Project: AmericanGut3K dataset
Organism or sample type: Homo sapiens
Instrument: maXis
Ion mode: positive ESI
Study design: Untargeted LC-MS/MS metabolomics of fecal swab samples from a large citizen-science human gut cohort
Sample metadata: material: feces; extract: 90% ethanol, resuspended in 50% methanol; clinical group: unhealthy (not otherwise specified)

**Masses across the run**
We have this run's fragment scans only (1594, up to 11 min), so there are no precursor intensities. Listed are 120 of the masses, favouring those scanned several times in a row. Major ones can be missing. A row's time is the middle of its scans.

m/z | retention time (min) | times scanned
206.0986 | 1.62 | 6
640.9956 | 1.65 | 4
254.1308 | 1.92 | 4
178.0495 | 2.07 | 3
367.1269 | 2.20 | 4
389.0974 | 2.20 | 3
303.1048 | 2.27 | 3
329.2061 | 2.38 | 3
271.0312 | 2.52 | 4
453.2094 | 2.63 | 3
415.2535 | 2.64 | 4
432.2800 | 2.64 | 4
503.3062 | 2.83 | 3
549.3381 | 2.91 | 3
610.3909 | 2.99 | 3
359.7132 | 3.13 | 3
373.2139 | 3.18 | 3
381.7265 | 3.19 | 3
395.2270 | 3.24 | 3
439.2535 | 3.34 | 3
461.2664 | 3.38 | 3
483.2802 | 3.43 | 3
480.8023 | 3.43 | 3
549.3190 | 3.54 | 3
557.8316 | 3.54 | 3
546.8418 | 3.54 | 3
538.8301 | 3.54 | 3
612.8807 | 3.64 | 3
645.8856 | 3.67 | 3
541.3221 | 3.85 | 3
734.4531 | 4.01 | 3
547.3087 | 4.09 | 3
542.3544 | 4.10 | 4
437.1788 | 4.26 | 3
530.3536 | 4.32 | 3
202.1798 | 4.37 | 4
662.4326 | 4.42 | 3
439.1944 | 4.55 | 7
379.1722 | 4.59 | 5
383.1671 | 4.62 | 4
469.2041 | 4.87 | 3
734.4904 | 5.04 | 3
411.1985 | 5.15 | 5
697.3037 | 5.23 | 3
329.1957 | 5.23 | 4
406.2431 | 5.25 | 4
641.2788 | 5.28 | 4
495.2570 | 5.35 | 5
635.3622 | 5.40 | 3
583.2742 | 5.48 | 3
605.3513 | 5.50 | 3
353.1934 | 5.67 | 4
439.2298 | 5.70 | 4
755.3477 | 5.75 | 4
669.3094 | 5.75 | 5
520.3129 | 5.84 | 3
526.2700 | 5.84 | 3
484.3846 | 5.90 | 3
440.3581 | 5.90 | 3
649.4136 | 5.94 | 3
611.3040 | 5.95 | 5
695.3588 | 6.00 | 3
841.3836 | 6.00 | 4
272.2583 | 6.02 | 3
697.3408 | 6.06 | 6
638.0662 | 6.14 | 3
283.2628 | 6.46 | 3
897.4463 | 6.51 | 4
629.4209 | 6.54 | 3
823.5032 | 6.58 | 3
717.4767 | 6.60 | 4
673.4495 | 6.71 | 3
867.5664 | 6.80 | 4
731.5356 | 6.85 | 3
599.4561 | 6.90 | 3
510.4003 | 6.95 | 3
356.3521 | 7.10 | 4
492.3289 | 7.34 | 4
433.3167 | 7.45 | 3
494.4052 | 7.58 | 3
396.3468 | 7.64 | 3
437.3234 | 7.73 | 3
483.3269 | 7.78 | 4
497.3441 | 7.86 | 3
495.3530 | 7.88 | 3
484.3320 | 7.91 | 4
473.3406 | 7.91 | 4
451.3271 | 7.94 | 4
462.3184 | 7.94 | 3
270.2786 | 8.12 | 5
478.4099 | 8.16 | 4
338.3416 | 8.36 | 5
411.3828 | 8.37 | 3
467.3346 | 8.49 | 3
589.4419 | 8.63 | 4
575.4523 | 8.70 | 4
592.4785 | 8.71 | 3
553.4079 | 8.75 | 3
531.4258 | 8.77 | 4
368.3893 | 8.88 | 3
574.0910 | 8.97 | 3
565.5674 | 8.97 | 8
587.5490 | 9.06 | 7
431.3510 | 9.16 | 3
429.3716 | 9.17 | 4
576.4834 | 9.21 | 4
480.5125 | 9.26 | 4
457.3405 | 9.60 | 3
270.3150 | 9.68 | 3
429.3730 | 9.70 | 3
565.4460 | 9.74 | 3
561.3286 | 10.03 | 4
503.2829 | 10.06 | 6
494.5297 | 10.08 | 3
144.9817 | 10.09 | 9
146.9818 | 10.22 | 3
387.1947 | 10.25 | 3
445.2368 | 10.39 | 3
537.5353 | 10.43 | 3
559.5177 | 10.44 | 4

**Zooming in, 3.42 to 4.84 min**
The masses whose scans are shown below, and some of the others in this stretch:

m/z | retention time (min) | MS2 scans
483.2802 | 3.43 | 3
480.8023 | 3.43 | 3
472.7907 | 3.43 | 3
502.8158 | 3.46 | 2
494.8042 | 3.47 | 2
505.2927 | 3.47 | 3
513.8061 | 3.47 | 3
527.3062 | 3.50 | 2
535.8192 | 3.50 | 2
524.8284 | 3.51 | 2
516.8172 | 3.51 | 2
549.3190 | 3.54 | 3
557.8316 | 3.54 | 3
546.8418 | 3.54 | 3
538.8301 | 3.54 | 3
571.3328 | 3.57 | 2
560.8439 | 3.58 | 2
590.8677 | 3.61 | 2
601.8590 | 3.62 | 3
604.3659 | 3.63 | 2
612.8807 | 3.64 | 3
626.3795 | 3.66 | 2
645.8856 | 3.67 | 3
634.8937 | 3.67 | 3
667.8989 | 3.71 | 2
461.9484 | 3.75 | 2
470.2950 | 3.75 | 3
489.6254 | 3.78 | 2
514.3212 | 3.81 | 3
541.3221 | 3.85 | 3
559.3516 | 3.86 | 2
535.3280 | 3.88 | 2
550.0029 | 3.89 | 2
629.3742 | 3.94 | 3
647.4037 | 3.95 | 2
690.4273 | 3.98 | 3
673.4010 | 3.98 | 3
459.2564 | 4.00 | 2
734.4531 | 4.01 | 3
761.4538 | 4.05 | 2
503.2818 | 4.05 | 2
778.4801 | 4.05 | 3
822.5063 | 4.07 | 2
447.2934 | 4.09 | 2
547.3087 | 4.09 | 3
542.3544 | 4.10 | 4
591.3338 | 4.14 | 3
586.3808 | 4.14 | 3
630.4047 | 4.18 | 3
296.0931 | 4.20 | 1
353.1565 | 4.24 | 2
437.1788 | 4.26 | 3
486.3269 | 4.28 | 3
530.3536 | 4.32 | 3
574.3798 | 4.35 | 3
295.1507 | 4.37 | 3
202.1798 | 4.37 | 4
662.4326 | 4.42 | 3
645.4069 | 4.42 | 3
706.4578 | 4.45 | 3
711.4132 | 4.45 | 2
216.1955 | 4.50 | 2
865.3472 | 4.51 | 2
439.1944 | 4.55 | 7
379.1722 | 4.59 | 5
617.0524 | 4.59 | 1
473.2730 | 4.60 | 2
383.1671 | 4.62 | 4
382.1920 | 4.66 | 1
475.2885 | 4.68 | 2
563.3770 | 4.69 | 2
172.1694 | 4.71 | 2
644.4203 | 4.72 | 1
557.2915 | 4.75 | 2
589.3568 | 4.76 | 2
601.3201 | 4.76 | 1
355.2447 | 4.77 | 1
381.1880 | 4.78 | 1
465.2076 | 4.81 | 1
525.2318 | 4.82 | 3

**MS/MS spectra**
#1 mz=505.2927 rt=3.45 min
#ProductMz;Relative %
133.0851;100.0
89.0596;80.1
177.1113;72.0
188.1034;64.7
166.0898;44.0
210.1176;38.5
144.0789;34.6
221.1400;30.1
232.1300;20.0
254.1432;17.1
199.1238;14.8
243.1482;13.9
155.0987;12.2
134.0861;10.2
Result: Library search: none. No confident formula. Small ions: 89.0596 C4H9O2+.

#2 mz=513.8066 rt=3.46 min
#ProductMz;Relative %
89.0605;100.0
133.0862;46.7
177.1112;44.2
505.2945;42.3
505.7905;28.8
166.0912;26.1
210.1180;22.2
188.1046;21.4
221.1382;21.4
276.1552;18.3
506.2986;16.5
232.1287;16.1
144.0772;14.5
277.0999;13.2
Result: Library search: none. No confident formula. Small ions: 89.0605 C4H9O2+.

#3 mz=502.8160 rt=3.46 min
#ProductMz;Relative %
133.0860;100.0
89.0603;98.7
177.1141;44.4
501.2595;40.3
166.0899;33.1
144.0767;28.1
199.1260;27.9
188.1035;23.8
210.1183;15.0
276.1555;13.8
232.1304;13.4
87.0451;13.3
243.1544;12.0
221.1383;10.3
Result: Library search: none. No confident formula. Small ions: 89.0603 C4H9O2+.

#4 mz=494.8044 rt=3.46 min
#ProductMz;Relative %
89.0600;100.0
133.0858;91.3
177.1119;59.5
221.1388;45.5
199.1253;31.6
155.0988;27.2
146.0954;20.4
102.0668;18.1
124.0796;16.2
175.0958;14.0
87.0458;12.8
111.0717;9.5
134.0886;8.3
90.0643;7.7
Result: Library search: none. No confident formula. Small ions: 146.0954 C10H12N+, 89.0600 C4H9O2+.

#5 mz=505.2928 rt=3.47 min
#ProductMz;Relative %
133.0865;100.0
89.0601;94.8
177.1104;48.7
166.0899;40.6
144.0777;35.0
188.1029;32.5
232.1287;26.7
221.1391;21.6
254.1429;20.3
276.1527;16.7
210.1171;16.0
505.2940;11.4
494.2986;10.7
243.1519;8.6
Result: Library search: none. No confident formula. Small ions: 89.0601 C4H9O2+.

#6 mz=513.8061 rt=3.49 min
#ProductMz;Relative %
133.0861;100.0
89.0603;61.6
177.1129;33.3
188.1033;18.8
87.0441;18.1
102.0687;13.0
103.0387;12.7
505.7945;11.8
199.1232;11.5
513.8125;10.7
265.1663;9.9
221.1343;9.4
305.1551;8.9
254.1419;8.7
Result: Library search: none. No confident formula. Small ions: 103.0387 C4H7O3+, 89.0603 C4H9O2+, 87.0441 C4H7O2+.

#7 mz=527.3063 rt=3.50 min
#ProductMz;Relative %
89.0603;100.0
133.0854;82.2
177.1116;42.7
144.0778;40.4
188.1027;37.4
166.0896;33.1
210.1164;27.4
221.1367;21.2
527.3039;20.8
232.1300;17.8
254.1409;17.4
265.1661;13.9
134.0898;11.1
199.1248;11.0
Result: Ion formula probably C24H47O12+. This scan alone may not settle the call.
Fragment ions: 89.0603: C4H9O2+ | 221.1367: C10H21O5+ | 527.3039: C24H47O12+ (precursor)
Ranked candidates for C24H46O12 [M+H]+: 0.11 C#COCCOCCOCCOCCOCCOCCOCCOCCOCCOCCOCCO | 0.05 C=C(C)C(=O)OCCOCCOCCOCCOCCOCCOCCOCCOCCOCCO | 0.84 not listed

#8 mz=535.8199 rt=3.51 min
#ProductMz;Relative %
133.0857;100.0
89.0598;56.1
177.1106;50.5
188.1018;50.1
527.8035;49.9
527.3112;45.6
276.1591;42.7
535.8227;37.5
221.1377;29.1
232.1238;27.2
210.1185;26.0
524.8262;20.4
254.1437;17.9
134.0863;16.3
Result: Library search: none. No confident formula. Small ions: 89.0598 C4H9O2+.

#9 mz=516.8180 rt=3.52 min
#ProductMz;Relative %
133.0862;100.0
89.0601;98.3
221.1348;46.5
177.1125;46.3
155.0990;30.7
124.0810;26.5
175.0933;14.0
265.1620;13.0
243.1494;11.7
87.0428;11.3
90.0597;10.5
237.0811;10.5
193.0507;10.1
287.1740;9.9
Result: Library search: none. No confident formula. Small ions: 89.0601 C4H9O2+.

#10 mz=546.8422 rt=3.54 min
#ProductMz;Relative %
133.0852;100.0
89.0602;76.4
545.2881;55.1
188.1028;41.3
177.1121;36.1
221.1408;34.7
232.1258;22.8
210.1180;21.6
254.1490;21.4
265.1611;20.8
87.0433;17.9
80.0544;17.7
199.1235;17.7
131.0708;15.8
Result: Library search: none. No confident formula. Small ions: 131.0708 C6H11O3+, 89.0602 C4H9O2+, 87.0433 C4H7O2+.

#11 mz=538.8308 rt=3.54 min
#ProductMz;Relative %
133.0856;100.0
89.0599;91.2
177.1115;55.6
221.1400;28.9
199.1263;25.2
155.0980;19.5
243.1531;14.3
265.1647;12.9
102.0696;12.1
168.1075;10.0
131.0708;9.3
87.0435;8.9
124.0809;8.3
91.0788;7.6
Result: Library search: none. No confident formula. Small ions: 131.0708 C6H11O3+, 89.0599 C4H9O2+, 87.0435 C4H7O2+.

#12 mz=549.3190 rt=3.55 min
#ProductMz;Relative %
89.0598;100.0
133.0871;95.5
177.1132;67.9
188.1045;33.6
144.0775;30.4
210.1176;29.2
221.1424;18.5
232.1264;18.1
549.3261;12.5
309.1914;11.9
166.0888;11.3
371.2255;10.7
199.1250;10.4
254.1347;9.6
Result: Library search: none. No confident formula. Small ions: 89.0598 C4H9O2+.

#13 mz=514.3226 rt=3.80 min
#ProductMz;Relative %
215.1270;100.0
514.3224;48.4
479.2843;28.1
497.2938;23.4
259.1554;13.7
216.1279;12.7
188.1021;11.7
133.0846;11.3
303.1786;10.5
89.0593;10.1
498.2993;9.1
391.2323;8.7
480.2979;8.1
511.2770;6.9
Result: Likely formula C23H44O11 ([M+NH4]+, ion C23H48NO11+).
Fragment ions: 89.0593: C4H9O2+ | 215.1270: C11H19O4+ | 259.1554: C16H21NO2+• | 479.2843: C23H43O10+ | 497.2938: C23H45O11+ | 514.3224: C23H48NO11+ (precursor)
Ranked candidates for C23H44O11 [M+NH4]+: 0.20 O=C(O)CCCCCCCC(=O)OCCOCCOCCOCCOCCOCCOCCO (in silico) | 0.80 not listed

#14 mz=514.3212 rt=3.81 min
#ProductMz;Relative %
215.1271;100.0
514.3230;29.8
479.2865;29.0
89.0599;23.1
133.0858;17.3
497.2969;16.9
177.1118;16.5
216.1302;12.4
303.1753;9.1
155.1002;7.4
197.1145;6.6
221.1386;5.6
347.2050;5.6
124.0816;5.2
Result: Likely formula C23H44O11 ([M+NH4]+, ion C23H48NO11+).
Fragment ions: 89.0599: C4H9O2+ | 215.1271: C11H19O4+ | 221.1386: C10H21O5+ | 479.2865: C23H43O10+ | 497.2969: C23H45O11+ | 514.3230: C23H48NO11+ (precursor)
Ranked candidates for C23H44O11 [M+NH4]+: 0.20 O=C(O)CCCCCCCC(=O)OCCOCCOCCOCCOCCOCCOCCO (in silico) | 0.80 not listed

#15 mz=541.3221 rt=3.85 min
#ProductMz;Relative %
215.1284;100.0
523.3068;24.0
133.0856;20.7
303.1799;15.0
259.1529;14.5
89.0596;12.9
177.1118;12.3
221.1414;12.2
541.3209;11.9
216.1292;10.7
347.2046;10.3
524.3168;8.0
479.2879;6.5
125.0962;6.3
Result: Likely formula C25H48O12 ([M+H]+, ion C25H49O12+).
Fragment ions: 89.0596: C4H9O2+ | 125.0962: C8H13O+ | 215.1284: C11H19O4+ | 259.1529: C13H23O5+ | 303.1799: C15H27O6+ | 347.2046: C17H31O7+ | 523.3068: C25H47O11+ | 541.3209: C25H49O12+ (precursor)
Ranked candidates for C25H48O12 [M+H]+: 0.19 O=C(O)CCCCCCCC(=O)OCCOCCOCCOCCOCCOCCOCCOCCO (in silico) | 0.81 not listed

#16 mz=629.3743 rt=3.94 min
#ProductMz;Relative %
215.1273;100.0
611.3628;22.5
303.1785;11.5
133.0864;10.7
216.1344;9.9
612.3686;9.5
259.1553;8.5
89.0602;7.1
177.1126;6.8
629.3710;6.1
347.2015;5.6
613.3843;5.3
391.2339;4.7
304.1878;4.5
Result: Likely formula C29H56O14 ([M+H]+, ion C29H57O14+).
Fragment ions: 89.0602: C4H9O2+ | 215.1273: C11H19O4+ | 303.1785: C15H27O6+ | 391.2339: C19H35O8+ | 611.3628: C29H55O13+ | 629.3710: C29H57O14+ (precursor)
Ranked candidates for C29H56O14 [M+H]+: 0.20 O=C(O)CCCCCCCC(=O)OCCOCCOCCOCCOCCOCCOCCOCCOCCOCCO (in silico) | 0.80 not listed

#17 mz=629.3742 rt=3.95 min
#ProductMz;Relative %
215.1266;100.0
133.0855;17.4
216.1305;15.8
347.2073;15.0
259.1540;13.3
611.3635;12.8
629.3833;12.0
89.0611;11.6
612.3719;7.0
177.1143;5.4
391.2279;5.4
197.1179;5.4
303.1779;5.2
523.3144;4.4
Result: Likely formula C29H56O14 ([M+H]+, ion C29H57O14+).
Fragment ions: 197.1179: C11H17O3+ | 215.1266: C11H19O4+ | 259.1540: C13H23O5+ | 303.1779: C15H27O6+ | 347.2073: C17H31O7+ | 611.3635: C29H55O13+
Ranked candidates for C29H56O14 [M+H]+: 0.20 O=C(O)CCCCCCCC(=O)OCCOCCOCCOCCOCCOCCOCCOCCOCCOCCO (in silico) | 0.80 not listed

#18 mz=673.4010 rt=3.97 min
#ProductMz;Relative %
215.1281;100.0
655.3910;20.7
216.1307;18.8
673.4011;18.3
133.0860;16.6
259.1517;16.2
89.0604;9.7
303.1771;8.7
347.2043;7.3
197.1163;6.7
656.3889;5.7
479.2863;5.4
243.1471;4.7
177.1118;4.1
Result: Likely formula C31H60O15 ([M+H]+, ion C31H61O15+).
Fragment ions: 89.0604: C4H9O2+ | 197.1163: C11H17O3+ | 215.1281: C11H19O4+ | 347.2043: C17H31O7+ | 479.2863: C23H43O10+ | 655.3910: C31H59O14+ | 673.4011: C31H61O15+ (precursor)
Ranked candidates for C31H60O15 [M+H]+: 0.22 O=C(O)CCCCCCCC(=O)OCCOCCOCCOCCOCCOCCOCCOCCOCCOCCOCCO (in silico) | 0.78 not listed

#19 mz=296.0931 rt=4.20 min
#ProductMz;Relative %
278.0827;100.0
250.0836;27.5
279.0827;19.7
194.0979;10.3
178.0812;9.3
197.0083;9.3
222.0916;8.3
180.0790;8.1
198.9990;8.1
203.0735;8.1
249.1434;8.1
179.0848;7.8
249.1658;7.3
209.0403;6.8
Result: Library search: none. No confident formula. Neutral losses: H2O to 278.0827.

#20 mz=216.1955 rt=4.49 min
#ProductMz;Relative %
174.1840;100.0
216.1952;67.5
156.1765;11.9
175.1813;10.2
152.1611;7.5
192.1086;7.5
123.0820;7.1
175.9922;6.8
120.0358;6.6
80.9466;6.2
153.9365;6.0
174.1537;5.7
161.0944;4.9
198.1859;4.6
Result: Likely formula C12H25NO2 ([M+H]+, ion C12H26NO2+). This scan alone may not settle the call.
Fragment ions: 174.1840: C10H24NO+ | 198.1859: C12H24NO+ | 216.1952: C12H26NO2+ (precursor)

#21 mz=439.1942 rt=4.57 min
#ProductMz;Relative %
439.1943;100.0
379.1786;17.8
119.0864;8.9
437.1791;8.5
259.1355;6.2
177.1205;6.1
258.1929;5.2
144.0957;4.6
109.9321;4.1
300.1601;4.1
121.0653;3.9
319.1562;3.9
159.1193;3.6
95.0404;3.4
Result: Ion formula probably C20H32NaO9+. This scan alone may not settle the call.

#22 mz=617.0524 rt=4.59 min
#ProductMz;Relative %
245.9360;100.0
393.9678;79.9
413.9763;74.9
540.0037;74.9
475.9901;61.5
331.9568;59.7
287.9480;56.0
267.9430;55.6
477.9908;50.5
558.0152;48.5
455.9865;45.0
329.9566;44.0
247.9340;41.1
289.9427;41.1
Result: Reads as inorganic or metal-containing ion.

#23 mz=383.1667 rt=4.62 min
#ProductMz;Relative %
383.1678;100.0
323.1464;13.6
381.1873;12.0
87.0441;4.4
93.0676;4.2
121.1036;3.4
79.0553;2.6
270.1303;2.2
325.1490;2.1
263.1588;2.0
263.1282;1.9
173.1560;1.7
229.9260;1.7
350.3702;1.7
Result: Ion formula probably C17H28NaO8+. This scan alone may not settle the call.

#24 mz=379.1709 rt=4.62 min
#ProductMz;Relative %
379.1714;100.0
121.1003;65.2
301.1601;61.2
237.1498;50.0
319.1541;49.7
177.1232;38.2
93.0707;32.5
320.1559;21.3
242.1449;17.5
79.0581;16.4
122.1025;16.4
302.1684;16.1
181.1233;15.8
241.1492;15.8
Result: Ion formula probably C18H28NaO7+. This scan alone may not settle the call.

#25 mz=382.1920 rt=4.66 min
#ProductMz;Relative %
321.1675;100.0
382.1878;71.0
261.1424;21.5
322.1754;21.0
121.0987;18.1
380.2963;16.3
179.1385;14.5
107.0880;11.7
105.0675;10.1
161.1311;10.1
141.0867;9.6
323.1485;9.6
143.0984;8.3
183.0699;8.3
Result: Ion formula probably C18H30NaO7+. The selected precursor is its M+1 isotope peak.

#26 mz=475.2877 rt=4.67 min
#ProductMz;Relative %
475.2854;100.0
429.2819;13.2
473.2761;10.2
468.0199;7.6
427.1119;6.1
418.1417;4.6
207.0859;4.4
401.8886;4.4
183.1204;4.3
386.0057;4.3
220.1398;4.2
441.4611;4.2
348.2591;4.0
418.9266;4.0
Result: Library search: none. No confident formula. Neutral losses: CH2O2 to 429.2819.

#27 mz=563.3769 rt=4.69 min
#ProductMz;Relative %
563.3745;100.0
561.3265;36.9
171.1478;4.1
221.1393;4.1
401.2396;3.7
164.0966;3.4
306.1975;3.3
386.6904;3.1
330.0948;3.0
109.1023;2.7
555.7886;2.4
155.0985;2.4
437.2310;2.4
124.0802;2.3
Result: Ion formula C27H56NaO10+; adduct and structure open. This ion alone may not settle the call.

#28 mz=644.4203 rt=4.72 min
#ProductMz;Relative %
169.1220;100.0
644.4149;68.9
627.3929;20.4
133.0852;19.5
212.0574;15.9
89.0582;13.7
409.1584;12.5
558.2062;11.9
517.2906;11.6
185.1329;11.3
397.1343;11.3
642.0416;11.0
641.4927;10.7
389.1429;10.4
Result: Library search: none. No confident formula. Neutral losses: NH3 to 627.3929.

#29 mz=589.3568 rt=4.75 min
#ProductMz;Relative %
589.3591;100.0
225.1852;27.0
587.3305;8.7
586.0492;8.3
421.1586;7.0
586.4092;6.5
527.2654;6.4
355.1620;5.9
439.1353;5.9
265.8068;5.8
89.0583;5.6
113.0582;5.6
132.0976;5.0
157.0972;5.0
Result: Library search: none. No confident formula.

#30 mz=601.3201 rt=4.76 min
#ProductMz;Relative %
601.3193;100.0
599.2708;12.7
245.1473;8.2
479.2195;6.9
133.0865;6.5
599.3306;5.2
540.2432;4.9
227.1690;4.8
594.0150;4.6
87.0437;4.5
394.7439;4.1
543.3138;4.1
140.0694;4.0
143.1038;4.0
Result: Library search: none. No confident formula. Small ions: 87.0437 C4H7O2+.

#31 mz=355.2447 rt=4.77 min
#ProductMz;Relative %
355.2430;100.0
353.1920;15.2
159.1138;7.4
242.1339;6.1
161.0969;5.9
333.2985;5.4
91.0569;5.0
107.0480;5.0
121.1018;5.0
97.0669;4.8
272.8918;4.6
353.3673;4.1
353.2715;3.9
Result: Ion formula probably C18H36NaO5+. This ion alone may not settle the call.

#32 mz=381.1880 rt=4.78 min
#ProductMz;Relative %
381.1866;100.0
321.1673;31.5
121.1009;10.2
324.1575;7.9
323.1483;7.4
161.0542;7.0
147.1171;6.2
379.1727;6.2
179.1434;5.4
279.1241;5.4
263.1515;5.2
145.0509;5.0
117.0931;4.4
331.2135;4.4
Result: Ion formula C18H30NaO7+; adduct and structure open. This scan alone may not settle the call.

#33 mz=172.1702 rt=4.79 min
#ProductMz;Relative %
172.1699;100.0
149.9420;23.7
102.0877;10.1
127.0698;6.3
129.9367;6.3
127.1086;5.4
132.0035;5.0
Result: Ion formula C10H22NO+; adduct and structure open. This scan alone may not settle the call.

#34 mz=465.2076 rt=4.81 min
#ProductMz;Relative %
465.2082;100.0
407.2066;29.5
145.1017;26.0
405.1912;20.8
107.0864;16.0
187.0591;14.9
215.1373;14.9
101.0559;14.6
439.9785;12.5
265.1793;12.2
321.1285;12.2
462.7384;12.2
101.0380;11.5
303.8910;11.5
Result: Ion formula probably C22H34NaO9+. This scan alone may not settle the call.

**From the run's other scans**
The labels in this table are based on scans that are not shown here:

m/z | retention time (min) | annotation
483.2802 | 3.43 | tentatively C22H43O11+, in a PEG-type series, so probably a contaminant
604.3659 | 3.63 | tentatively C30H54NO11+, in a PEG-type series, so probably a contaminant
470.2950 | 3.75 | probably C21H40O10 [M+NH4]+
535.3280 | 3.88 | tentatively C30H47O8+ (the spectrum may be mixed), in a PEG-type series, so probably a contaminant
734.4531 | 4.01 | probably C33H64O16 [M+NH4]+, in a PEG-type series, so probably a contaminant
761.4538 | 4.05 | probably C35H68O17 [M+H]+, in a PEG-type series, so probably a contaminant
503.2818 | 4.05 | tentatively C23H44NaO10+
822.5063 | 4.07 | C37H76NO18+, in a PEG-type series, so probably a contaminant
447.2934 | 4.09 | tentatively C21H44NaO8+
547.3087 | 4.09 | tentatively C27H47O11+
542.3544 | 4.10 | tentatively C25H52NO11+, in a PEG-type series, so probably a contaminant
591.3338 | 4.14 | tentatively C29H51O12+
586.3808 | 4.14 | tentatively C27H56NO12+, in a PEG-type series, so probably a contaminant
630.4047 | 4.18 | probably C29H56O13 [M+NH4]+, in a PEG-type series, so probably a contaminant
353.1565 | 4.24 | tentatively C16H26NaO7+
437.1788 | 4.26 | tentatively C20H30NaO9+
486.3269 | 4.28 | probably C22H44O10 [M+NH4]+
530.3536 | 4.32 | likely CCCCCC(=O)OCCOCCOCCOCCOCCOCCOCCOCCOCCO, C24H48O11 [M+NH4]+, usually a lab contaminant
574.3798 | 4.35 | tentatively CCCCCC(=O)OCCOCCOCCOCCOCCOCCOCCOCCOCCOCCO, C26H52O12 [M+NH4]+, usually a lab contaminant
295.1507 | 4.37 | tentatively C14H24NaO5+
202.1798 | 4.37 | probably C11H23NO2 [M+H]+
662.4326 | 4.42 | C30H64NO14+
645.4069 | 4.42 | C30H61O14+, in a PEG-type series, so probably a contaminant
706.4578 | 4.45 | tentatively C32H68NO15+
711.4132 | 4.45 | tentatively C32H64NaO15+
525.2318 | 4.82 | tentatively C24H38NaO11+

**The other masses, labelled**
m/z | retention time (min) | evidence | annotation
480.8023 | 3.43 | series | likely an ethoxylated polymer, in a series with steps of C2H4O
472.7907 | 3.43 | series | likely an ethoxylated polymer, in a series with steps of C2H4O
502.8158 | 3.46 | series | likely an ethoxylated polymer, in a series with steps of C2H4O
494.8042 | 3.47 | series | likely an ethoxylated polymer, in a series with steps of C2H4O
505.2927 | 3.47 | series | likely an ethoxylated polymer, in a series with steps of C2H4O
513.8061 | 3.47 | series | likely an ethoxylated polymer, in a series with steps of C2H4O
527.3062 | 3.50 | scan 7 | tentatively C24H47O12+, in a PEG-type series, so probably a contaminant
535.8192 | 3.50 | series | likely an ethoxylated polymer, in a series with steps of C2H4O
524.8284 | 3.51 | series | likely an ethoxylated polymer, in a series with steps of C2H4O
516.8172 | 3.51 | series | likely an ethoxylated polymer, in a series with steps of C2H4O
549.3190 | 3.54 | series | likely an ethoxylated polymer, in a series with steps of C2H4O
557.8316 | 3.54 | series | likely an ethoxylated polymer, in a series with steps of C2H4O
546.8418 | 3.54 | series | likely an ethoxylated polymer, in a series with steps of C2H4O
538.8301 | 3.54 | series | likely an ethoxylated polymer, in a series with steps of C2H4O
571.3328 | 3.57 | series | likely an ethoxylated polymer, in a series with steps of C2H4O
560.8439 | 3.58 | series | likely an ethoxylated polymer, in a series with steps of C2H4O
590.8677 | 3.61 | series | likely an ethoxylated polymer, in a series with steps of C2H4O
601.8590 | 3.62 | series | likely an ethoxylated polymer, in a series with steps of C2H4O
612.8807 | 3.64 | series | likely an ethoxylated polymer, in a series with steps of C2H4O
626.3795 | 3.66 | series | likely an ethoxylated polymer, in a series with steps of C2H4O
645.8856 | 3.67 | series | likely an ethoxylated polymer, in a series with steps of C2H4O
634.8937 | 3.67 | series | likely an ethoxylated polymer, in a series with steps of C2H4O
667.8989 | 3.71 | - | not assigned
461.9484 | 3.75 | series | likely an ethoxylated polymer, in a series with steps of C2H4O
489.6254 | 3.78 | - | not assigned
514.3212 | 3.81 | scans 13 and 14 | probably C23H44O11 [M+NH4]+
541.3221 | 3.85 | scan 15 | probably C25H48O12 [M+H]+, in a PEG-type series, so probably a contaminant
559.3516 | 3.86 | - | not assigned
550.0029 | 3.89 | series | likely an ethoxylated polymer, in a series with steps of C2H4O
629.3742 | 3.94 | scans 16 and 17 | probably C29H56O14 [M+H]+, in a PEG-type series, so probably a contaminant
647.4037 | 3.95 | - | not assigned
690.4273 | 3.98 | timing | probably [M+NH4]+ of the molecule that gives 673.4010 (C31H60O15), in a PEG-type series, so probably a contaminant
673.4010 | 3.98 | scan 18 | probably C31H60O15 [M+H]+, in a PEG-type series, so probably a contaminant
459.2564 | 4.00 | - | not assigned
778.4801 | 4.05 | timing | probably [M+NH4]+ of the molecule that gives 761.4538 (C35H68O17), in a PEG-type series, so probably a contaminant
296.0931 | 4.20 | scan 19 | not assigned
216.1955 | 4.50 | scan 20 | probably C12H25NO2 [M+H]+
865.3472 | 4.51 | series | likely an ethoxylated polymer, in a series with steps of C2H4O
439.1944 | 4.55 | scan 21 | tentatively C20H32NaO9+
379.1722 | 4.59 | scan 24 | tentatively C18H28NaO7+
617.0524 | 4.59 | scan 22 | probably an inorganic or metal-containing ion
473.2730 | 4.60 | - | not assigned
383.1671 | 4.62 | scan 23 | tentatively C17H28NaO8+
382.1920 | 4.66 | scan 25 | perhaps an isotope peak of C18H30NaO7+
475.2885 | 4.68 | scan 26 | not assigned
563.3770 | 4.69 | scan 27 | probably C27H56NaO10+
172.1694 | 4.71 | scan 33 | probably C10H22NO+
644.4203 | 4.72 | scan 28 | not assigned
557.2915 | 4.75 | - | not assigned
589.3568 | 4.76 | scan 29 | not assigned
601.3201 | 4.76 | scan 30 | not assigned
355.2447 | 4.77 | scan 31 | tentatively C18H36NaO5+
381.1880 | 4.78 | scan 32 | probably C18H30NaO7+
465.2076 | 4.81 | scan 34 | tentatively C22H34NaO9+

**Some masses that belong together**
- At 3.98 min, 2 masses probably come from one molecule, C31H60O15, in a PEG-type series, so probably a contaminant: 673.4010 [M+H]+ and 690.4273 [M+NH4]+.
- At 4.05 min, 2 masses probably come from one molecule, C35H68O17, in a PEG-type series, so probably a contaminant: 761.4538 [M+H]+ and 778.4801 [M+NH4]+.